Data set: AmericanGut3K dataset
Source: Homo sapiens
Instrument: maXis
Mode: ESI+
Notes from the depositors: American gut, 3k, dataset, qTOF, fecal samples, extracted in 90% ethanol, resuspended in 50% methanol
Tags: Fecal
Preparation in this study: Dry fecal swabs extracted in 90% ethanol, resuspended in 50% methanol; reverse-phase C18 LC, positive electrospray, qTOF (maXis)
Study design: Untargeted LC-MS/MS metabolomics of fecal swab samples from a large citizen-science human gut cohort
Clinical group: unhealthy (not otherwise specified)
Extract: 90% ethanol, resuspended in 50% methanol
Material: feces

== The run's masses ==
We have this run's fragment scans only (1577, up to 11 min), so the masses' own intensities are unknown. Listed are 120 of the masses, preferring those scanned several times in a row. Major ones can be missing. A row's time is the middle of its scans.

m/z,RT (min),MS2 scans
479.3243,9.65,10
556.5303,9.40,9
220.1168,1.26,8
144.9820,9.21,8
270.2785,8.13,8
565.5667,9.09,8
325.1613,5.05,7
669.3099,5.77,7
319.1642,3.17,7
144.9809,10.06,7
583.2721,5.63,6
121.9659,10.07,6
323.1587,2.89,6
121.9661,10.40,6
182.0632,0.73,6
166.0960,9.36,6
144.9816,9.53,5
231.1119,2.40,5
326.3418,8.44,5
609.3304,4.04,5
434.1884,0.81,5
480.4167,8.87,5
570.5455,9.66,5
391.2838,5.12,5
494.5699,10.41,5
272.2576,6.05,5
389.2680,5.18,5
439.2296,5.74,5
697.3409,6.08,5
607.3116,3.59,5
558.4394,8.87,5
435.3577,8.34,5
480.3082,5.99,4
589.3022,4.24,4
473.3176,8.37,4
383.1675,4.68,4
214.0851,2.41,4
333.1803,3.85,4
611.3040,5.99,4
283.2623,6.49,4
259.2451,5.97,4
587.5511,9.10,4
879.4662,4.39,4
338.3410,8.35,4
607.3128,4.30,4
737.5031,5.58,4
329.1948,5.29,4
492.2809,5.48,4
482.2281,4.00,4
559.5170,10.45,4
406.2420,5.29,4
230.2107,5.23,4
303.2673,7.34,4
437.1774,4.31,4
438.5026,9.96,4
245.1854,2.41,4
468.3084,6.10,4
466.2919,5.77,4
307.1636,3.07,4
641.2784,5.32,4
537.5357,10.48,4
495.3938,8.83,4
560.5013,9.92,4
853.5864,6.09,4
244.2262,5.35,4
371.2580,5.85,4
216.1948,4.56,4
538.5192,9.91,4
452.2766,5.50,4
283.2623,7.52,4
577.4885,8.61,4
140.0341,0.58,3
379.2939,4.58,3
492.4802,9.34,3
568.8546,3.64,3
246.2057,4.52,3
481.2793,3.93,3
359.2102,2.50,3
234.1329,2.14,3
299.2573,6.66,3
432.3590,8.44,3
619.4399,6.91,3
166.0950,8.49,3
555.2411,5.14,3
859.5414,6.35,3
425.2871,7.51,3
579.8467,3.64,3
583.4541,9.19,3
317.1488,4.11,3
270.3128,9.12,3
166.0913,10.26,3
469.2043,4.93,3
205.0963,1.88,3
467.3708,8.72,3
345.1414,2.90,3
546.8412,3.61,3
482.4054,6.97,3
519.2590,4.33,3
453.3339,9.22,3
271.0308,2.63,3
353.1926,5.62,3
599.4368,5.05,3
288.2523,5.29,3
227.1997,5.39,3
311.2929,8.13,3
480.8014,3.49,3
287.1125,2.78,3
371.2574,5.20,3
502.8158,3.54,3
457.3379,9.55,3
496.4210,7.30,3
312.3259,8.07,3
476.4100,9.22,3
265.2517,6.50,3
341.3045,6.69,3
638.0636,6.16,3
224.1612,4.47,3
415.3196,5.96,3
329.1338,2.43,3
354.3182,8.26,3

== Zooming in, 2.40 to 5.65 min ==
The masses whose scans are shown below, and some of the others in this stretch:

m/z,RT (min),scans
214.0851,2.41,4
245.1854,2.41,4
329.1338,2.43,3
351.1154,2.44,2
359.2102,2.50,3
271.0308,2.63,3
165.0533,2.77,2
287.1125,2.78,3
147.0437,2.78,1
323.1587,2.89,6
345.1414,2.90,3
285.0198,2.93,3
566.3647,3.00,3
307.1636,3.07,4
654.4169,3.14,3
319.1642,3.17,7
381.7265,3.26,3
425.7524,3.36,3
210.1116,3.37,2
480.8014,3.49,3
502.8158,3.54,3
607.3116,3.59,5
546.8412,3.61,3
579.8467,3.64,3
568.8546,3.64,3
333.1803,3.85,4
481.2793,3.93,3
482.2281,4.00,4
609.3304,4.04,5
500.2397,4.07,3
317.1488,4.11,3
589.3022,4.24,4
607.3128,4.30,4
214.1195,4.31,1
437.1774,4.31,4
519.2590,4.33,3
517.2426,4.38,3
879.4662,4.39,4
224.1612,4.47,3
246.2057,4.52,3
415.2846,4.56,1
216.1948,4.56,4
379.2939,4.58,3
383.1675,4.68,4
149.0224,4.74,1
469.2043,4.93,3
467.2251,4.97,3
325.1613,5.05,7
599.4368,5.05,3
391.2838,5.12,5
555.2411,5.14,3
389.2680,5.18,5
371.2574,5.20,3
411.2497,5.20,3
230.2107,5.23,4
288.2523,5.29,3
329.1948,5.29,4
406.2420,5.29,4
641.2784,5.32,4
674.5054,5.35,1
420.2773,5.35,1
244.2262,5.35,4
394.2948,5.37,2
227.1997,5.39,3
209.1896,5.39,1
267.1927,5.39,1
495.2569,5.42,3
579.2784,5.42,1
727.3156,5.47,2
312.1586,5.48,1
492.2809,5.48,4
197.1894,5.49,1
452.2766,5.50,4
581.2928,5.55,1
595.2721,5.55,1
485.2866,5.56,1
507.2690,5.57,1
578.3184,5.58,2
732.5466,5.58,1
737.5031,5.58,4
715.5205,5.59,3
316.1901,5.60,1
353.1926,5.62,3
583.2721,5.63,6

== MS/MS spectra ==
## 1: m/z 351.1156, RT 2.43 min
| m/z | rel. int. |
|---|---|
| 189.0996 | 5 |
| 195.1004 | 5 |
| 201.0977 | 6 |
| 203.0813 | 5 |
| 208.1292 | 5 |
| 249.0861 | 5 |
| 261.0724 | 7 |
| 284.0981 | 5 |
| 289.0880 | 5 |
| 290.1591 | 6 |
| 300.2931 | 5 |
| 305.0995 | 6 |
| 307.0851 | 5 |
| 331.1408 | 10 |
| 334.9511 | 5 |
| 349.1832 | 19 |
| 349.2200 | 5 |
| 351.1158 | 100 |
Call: Composition C14H20N2NaO7+; not identified further. Another ion of the same compound would help confirm this.

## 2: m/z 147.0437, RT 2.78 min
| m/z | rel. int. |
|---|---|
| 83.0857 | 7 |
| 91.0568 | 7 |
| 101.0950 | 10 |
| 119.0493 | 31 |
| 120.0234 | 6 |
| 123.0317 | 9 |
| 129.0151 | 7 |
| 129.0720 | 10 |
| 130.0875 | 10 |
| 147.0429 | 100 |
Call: Composition C9H7O2+; not identified further.

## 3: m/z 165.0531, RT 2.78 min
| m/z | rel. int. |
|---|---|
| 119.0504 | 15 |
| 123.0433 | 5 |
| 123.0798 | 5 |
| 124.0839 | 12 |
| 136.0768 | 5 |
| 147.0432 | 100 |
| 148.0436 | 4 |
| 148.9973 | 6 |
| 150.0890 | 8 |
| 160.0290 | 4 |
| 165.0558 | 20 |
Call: Precursor loses H2O to 147.0432. Candidate ion formulas, none certain: C4H10ClN4O+, score 0.11. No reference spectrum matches.

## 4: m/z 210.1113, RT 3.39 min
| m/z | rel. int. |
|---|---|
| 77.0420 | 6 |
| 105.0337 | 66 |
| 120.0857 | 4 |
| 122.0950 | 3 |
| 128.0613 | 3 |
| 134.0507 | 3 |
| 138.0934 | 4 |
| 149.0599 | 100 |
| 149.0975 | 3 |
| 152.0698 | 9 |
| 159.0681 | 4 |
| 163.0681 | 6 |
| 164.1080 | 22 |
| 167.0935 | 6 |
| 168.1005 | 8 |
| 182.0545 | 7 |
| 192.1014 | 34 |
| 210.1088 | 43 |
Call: C11H16NO3+; most likely C11H15NO3 as [M+H]+. No structure assigned.
Ranked candidates for C11H15NO3 [M+H]+:
  N,N-bis(2-hydroxyethyl)benzamide, O=C(c1ccccc1)N(CCO)CCO: 0.52
  NCCOC(=O)CCc1ccccc1O: 0.04
  not listed: 0.44
Peaks:
  m/z 105.0337 C7H5O+
  m/z 149.0599 C9H9O2+ (C2H7NO lost)
  m/z 152.0698 C8H10NO2+ (C3H6O lost)
  m/z 168.1005 C9H14NO2+ (C2H2O lost)
  m/z 192.1014 C11H14NO2+ (H2O lost)

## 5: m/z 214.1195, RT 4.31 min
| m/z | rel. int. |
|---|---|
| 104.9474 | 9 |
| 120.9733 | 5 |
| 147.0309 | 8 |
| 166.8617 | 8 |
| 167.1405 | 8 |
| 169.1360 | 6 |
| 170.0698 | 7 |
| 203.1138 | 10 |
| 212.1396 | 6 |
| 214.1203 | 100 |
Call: Tentative composition C12H17NNaO+. Another ion of the same compound would help confirm this.

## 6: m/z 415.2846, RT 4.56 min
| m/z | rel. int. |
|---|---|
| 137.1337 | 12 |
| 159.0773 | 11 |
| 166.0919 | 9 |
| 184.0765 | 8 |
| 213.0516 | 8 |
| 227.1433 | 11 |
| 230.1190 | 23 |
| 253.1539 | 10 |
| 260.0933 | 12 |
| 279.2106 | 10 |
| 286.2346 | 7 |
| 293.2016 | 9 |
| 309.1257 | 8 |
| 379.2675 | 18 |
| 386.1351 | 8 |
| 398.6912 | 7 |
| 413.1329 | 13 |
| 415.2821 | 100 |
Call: No confident formula. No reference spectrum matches.

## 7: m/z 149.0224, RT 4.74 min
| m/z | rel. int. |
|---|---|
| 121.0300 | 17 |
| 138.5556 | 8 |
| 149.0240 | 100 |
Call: Tentative composition C8H5O3+. Possibly formed in the source.

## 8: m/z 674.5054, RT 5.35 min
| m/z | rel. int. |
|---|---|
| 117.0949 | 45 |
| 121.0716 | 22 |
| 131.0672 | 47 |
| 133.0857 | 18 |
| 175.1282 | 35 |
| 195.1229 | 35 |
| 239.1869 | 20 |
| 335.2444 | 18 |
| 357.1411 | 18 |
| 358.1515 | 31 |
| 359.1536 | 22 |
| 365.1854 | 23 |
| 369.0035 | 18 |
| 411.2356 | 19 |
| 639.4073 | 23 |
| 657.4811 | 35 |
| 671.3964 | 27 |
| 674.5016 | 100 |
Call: Composition C33H72NO12+; not identified further. This scan alone may not settle the call.

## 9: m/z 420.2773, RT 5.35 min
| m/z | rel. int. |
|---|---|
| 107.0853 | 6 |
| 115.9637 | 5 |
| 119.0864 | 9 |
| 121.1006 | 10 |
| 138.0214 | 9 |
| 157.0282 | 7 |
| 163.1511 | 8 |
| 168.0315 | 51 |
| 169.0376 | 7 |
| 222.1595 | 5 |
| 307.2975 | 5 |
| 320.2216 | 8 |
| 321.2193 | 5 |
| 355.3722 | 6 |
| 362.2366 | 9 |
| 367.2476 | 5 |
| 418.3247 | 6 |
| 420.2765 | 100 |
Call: Small ions: 121.1006 C9H13+, 107.0853 C8H11+. No confident formula. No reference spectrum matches.

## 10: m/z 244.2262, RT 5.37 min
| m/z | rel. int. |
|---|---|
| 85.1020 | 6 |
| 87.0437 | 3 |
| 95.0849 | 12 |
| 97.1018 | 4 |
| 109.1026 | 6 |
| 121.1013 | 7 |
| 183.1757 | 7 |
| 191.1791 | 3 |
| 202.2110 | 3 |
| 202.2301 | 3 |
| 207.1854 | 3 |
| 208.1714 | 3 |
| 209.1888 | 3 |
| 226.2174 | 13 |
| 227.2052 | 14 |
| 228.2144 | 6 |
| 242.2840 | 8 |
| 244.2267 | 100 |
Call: Tentative composition C14H30NO2+.

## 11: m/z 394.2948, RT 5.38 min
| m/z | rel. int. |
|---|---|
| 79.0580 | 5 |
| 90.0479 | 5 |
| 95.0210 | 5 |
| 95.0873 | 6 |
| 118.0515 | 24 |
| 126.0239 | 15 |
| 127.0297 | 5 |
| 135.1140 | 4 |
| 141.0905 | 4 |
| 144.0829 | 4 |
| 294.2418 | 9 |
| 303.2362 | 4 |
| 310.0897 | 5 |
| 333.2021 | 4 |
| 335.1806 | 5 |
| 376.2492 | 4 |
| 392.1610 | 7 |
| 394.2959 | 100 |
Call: Tentative composition C23H40NO4+. This scan alone may not settle the call.

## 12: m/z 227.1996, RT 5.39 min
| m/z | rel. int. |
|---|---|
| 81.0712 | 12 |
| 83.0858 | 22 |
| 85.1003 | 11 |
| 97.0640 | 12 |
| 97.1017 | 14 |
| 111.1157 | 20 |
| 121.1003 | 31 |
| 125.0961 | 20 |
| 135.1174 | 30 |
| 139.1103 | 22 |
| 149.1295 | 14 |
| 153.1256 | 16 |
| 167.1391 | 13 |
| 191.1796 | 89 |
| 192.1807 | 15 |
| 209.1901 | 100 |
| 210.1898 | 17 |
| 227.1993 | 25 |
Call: Tentatively delta-Tetradecalactone, CCCCCCCCCC1CCCC(=O)O1 or a related isomer (C14H26O2, [M+H]+).
Ranked candidates for C14H26O2 [M+H]+:
  delta-Tetradecalactone, CCCCCCCCCC1CCCC(=O)O1: 0.36
  gamma-Tetradecalactone, CCCCCCCCCCC1CCC(=O)O1: 0.07
  8-heptyloxocan-2-one, CCCCCCCC1CCCCCC(=O)O1: 0.04
  not listed: 0.53
Peaks:
  m/z 83.0858 C6H11+
  m/z 85.1003 C6H13+
  m/z 97.0640 C6H9O+
  m/z 97.1017 C7H13+
  m/z 111.1157 C8H15+
  m/z 121.1003 C9H13+
  m/z 125.0961 C8H13O+
  m/z 139.1103 C9H15O+ (C5H12O lost)
  m/z 191.1796 C14H23+ (2 H2O lost)
  m/z 209.1901 C14H25O+ (H2O lost)
  m/z 227.1993 C14H27O2+ precursor

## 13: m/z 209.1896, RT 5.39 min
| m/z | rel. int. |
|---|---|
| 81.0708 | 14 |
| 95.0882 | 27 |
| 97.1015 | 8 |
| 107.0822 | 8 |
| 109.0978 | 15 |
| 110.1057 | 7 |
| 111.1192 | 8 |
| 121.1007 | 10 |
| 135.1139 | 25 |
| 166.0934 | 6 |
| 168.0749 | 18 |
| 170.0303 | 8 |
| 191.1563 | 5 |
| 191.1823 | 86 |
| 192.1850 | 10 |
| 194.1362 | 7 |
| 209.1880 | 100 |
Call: Comes out with scan 12, and the two masses fit one molecule, C14H26O2, as [M+H]+ there and [M+H-H2O]+ here. So this ion is probably C14H25O+.

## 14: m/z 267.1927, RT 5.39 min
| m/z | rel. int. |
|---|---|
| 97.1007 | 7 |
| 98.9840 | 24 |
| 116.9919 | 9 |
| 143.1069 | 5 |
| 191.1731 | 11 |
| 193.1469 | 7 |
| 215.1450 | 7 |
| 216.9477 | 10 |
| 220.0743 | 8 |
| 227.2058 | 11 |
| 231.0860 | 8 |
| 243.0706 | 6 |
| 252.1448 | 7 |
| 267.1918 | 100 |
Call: Small ions: 143.1069 C8H15O2+, 97.1007 C7H13+. No confident formula. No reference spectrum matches.

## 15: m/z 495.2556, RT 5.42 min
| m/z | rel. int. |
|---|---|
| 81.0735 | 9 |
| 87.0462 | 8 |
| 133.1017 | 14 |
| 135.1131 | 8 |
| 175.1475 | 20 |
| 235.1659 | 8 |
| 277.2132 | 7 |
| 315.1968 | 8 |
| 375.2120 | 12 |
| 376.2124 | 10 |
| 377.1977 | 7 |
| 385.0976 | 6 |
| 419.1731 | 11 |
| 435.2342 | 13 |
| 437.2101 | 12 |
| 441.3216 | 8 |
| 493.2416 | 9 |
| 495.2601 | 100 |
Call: Precursor loses C2H4O2 to 435.2342. Small ions: 133.1017 C10H13+. No confident formula. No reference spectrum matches.

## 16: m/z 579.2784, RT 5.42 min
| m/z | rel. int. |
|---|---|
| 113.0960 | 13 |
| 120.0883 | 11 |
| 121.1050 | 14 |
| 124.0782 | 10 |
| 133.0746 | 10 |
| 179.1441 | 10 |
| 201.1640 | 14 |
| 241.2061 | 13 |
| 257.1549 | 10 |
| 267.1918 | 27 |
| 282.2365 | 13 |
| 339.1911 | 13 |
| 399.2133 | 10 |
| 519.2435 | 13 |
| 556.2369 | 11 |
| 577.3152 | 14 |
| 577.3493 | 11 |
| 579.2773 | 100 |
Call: Tentative composition C28H44NaO11+. This scan alone may not settle the call.

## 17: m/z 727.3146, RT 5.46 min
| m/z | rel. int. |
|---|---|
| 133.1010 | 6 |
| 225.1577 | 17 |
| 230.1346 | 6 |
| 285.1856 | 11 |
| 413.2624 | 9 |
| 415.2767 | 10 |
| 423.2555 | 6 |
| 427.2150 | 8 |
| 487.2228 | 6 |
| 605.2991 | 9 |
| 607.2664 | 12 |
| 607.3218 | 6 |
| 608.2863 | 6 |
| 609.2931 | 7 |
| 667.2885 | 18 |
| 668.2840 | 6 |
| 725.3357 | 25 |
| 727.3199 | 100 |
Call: Precursor loses C2H4O2 to 667.2885. Small ions: 133.1010 C10H13+. No confident formula. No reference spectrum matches.

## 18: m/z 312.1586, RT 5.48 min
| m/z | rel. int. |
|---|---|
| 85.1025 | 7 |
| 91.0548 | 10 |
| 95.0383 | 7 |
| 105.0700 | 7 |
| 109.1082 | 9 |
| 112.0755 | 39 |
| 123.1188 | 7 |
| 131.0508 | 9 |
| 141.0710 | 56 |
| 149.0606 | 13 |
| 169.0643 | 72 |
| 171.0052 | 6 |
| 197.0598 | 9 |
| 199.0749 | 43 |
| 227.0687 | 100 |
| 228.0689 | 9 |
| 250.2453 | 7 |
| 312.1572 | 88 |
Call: Tentatively Piperettine, O=C(C=CC=CC=Cc1ccc2c(c1)OCO2)N1CCCCC1 (C19H21NO3, [M+H]+). Class: Benzodioxoles.
Ranked candidates for C19H21NO3 [M+H]+:
  Piperettine, O=C(C=CC=CC=Cc1ccc2c(c1)OCO2)N1CCCCC1: 0.68
  not listed: 0.32
Peaks:
  m/z 91.0548 C7H7+
  m/z 105.0700 C8H9+
  m/z 112.0755 C6H10NO+
  m/z 169.0643 C12H9O+
  m/z 197.0598 C13H9O2+
  m/z 199.0749 C13H11O2+
  m/z 227.0687 C14H11O3+ (C5H11N lost)
  m/z 312.1572 C19H22NO3+ precursor

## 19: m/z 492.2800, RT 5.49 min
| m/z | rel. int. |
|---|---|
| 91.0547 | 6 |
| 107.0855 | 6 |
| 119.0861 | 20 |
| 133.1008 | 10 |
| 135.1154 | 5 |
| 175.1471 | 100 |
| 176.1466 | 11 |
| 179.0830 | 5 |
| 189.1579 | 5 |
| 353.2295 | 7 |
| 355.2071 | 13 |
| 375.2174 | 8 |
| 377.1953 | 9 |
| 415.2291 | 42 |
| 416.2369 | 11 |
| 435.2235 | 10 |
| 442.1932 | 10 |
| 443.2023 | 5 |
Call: C23H42NO10+; most likely C23H38O10 as [M+NH4]+. No structure assigned. Class: Carboxylic acids and derivatives.
Ranked candidates for C23H38O10 [M+NH4]+:
  (4,6,7,9-tetraacetyloxy-5-propyldecan-2-yl) acetate, CCCC(C(CC(C)OC(C)=O)OC(C)=O)C(OC(C)=O)C(CC(C)OC(C)=O)OC(C)=O: 0.09
  CCCC(CC(CC(CC(CC(C)OC(C)=O)OC(C)=O)OC(C)=O)OC(C)=O)OC(C)=O (in silico): 0.05
  not listed: 0.86
Peaks:
  m/z 91.0547 C7H7+
  m/z 107.0855 C8H11+
  m/z 119.0861 C9H11+
  m/z 133.1008 C10H13+
  m/z 135.1154 C10H15+
  m/z 175.1471 C13H19+
  m/z 353.2295 C20H33O5+
  m/z 375.2174 C22H31O5+
  m/z 377.1953 C21H29O6+
  m/z 415.2291 C21H35O8+ (C2H7NO2 lost)
  m/z 416.2369 C21H36O8+•

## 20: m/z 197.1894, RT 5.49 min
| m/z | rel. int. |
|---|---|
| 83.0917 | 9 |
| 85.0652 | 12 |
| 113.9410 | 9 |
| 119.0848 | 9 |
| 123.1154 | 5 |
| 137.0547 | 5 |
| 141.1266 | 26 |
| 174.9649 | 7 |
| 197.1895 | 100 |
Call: Tentative composition C13H25O+.
Ranked candidates for C13H24O [M+H]+:
  Tridec-12-en-2-one, C=CCCCCCCCCCC(C)=O: 0.14
  3E-Tridecen-2-one, CCCCCCCCCC=CC(C)=O: 0.06
  3-butyl-4-propan-2-ylcyclohexan-1-one, CCCCC1CC(=O)CCC1C(C)C: 0.05
  not listed: 0.75
Peaks:
  m/z 85.0652 C5H9O+
  m/z 123.1154 C9H15+ (C4H10O lost)
  m/z 141.1266 C9H17O+ (C4H8 lost)
  m/z 197.1895 C13H25O+ precursor

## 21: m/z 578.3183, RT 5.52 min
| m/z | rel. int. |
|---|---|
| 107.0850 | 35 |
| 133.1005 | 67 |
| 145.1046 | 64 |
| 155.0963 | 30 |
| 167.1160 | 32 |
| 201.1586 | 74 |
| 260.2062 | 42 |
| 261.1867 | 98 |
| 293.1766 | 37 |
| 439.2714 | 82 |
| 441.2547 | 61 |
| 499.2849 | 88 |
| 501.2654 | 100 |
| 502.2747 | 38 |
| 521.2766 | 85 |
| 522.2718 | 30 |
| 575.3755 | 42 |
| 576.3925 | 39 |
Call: Tentative composition C27H48NO12+. This scan alone may not settle the call. Much of the strong signal is not assigned to this ion.

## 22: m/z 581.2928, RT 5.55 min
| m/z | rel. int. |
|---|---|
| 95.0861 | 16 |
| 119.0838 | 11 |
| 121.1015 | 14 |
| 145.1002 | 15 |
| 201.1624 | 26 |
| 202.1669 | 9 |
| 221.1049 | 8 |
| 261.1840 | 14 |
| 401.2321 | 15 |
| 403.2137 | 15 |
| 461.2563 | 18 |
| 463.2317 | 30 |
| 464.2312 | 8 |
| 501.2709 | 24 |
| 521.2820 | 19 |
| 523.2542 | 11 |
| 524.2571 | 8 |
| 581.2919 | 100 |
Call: Tentative composition C28H46NaO11+. This scan alone may not settle the call.

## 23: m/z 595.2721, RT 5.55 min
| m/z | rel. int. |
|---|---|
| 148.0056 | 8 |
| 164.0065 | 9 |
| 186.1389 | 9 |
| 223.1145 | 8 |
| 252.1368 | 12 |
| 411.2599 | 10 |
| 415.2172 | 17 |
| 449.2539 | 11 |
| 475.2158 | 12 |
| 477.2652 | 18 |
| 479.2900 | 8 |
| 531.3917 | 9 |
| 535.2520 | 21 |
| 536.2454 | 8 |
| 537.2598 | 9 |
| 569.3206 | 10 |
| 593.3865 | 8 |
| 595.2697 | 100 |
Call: Tentative composition C28H44NaO12+. This scan alone may not settle the call.

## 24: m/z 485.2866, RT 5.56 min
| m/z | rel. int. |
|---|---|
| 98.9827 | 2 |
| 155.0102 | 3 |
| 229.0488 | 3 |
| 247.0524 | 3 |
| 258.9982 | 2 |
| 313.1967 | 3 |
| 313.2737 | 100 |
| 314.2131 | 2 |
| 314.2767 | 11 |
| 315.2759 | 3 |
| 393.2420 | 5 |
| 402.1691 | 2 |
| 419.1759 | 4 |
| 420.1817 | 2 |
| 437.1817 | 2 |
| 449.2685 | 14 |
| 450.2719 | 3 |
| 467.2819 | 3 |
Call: Tentatively the lipid LPG 16:0 (C22H45O9P, [M+H]+). This scan alone may not settle the call.
Peaks:
  m/z 313.2737 C19H37O3+

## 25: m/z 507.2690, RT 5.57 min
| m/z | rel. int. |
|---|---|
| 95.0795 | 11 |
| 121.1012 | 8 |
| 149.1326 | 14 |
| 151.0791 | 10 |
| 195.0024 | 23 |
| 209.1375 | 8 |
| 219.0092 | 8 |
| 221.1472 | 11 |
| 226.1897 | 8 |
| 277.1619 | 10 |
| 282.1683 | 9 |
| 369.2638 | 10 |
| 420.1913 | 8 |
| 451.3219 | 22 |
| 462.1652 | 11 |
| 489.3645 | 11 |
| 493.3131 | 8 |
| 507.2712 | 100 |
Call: Comes out with scan 24, and the two masses fit one molecule, C22H45O9P, as [M+H]+ there and [M+Na]+ here. That would make the ion C22H45NaO9P+.

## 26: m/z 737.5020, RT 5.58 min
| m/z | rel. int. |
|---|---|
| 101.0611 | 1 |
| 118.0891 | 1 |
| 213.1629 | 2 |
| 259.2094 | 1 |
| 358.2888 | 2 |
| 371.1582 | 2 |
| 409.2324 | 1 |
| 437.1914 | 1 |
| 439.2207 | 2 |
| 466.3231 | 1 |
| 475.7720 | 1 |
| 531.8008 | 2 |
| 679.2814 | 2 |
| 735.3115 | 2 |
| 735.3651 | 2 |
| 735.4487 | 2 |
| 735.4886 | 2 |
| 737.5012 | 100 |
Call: Tentative composition C36H74NaO13+. Another ion of the same compound would help confirm this.

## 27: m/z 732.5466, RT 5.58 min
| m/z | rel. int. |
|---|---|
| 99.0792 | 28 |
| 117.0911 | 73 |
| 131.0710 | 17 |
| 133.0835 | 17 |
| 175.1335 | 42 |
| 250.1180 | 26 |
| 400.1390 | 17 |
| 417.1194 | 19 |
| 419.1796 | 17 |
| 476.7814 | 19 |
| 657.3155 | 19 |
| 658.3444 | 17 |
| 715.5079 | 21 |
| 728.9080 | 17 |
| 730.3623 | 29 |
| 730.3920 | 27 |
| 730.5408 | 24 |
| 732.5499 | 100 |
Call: Small ions: 117.0911 C6H13O2+. No confident formula. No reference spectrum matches.

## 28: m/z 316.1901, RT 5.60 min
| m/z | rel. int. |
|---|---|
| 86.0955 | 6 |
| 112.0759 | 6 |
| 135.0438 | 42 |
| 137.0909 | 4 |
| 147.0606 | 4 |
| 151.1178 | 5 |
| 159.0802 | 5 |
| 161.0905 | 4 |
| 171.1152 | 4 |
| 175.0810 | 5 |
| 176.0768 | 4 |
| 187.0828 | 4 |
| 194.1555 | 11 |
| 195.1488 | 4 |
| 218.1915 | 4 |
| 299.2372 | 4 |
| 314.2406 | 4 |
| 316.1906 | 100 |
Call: Tentatively piperettine, O=C(CCCCC=Cc1ccc2c(c1)OCO2)N1CCCCC1 or a related isomer (C19H25NO3, [M+H]+).
Ranked candidates for C19H25NO3 [M+H]+:
  piperettine, O=C(CCCCC=Cc1ccc2c(c1)OCO2)N1CCCCC1: 0.21
  not listed: 0.79
Peaks:
  m/z 86.0955 C5H12N+
  m/z 112.0759 C6H10NO+
  m/z 135.0438 C8H7O2+
  m/z 159.0802 C11H11O+
  m/z 171.1152 C13H15+
  m/z 316.1906 C19H26NO3+ precursor

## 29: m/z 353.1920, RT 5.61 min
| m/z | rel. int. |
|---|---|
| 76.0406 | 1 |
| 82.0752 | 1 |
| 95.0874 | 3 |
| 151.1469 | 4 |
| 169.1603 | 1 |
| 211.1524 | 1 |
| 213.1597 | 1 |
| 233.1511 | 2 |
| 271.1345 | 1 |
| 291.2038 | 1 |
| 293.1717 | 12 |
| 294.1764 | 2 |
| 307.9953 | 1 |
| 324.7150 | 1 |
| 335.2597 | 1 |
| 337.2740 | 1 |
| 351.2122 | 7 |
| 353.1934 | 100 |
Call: Tentative composition C17H30NaO6+. This scan alone may not settle the call.
Peaks:
  m/z 151.1469 C11H19+
  m/z 233.1511 C13H22NaO2+
  m/z 293.1717 C15H26NaO4+ (C2H4O2 lost)
  m/z 353.1934 C17H30NaO6+ precursor

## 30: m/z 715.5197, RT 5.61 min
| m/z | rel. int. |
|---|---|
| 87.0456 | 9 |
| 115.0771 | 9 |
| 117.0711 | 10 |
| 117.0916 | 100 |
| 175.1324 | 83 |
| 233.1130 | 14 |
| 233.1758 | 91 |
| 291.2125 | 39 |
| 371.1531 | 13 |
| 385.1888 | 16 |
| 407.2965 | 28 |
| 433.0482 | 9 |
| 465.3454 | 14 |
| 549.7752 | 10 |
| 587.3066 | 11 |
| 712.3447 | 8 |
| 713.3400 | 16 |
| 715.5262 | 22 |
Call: Tentative composition C36H75O13+. This scan alone may not settle the call.

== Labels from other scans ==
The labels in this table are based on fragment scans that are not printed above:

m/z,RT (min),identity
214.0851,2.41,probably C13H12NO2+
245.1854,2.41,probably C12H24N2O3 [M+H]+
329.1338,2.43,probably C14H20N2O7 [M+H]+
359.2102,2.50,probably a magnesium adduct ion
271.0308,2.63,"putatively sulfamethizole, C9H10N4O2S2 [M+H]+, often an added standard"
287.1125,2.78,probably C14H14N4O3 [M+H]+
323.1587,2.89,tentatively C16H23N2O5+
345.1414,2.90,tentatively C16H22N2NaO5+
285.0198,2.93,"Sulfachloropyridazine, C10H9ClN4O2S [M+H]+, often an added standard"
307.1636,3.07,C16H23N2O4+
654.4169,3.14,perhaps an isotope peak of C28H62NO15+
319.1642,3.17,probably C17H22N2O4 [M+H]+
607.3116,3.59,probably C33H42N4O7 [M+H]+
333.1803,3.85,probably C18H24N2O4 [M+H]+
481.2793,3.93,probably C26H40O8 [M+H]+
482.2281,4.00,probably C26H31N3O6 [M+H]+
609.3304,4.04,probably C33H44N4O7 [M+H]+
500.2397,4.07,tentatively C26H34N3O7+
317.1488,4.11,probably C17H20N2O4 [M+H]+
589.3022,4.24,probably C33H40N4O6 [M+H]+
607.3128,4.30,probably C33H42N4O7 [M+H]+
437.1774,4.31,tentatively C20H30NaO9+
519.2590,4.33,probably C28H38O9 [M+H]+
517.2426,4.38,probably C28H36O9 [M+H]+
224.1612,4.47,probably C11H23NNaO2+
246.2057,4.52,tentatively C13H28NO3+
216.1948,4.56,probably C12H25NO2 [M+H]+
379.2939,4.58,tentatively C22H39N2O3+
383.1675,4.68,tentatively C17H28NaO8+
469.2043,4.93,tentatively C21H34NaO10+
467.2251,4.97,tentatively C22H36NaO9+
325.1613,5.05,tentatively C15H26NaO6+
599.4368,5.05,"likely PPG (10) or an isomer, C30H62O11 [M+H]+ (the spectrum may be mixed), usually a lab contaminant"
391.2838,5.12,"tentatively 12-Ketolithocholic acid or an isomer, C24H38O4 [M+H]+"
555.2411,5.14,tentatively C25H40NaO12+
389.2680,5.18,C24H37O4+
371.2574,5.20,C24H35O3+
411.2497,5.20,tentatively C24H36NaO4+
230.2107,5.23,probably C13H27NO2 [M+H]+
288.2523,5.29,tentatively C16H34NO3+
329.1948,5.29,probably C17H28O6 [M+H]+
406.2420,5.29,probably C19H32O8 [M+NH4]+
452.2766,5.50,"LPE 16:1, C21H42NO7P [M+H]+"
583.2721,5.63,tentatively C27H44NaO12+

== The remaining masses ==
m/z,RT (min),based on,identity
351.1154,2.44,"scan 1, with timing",probably [M+Na]+ of the molecule that gives 329.1338 (C14H20N2O7)
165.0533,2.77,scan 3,unassigned
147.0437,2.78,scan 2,probably C9H7O2+
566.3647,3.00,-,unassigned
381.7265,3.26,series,"likely an ethoxylated polymer, one of a series 44.026 Da apart in neutral mass"
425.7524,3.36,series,"likely an ethoxylated polymer, one of a series 44.026 Da apart in neutral mass"
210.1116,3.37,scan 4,probably C11H15NO3 [M+H]+
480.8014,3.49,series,"likely an ethoxylated polymer, one of a series 44.026 Da apart in neutral mass"
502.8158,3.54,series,"likely an ethoxylated polymer, one of a series 44.026 Da apart in neutral mass"
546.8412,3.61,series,"likely an ethoxylated polymer, one of a series 44.026 Da apart in neutral mass"
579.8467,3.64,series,"likely an ethoxylated polymer, one of a series 44.026 Da apart in neutral mass"
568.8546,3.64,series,"likely an ethoxylated polymer, one of a series 44.026 Da apart in neutral mass"
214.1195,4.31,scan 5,tentatively C12H17NNaO+
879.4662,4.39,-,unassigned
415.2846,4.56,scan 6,unassigned
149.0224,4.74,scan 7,tentatively C8H5O3+
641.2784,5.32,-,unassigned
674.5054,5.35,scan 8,probably C33H72NO12+
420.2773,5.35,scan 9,unassigned
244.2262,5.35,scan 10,tentatively C14H30NO2+
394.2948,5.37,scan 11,tentatively C23H40NO4+
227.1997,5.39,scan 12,"tentatively delta-Tetradecalactone or an isomer, C14H26O2 [M+H]+"
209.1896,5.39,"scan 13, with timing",probably [M+H-H2O]+ of the molecule that gives 227.1997 (tentatively delta-Tetradecalactone or an isomer)
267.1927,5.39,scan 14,unassigned
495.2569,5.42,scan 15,unassigned
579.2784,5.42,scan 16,tentatively C28H44NaO11+
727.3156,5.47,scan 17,unassigned
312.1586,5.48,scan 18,"tentatively Piperettine, C19H21NO3 [M+H]+"
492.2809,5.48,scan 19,probably C23H38O10 [M+NH4]+
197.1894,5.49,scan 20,tentatively C13H25O+
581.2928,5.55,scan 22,tentatively C28H46NaO11+
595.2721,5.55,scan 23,tentatively C28H44NaO12+
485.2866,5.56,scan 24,"tentatively LPG 16:0, C22H45O9P [M+H]+"
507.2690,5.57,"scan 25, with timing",probably [M+Na]+ of the molecule that gives 485.2866 (tentatively LPG 16:0)
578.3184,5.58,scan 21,tentatively C27H48NO12+ (the spectrum may be mixed)
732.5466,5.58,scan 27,unassigned
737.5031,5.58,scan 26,tentatively C36H74NaO13+
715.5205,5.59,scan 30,tentatively C36H75O13+
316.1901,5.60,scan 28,"tentatively piperettine or an isomer, C19H25NO3 [M+H]+"
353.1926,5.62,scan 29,tentatively C17H30NaO6+

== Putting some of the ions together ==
- At 2.43 min, 2 masses probably come from one molecule, C14H20N2O7: 329.1338 [M+H]+ and 351.1154 [M+Na]+.
- At 5.39 min, 2 masses probably come from one molecule, tentatively delta-Tetradecalactone or an isomer (C14H26O2): 227.1997 [M+H]+ and 209.1896 [M+H-H2O]+.
- At 5.56 min, 2 masses probably come from one molecule, tentatively LPG 16:0 (C22H45O9P): 485.2866 [M+H]+ and 507.2690 [M+Na]+.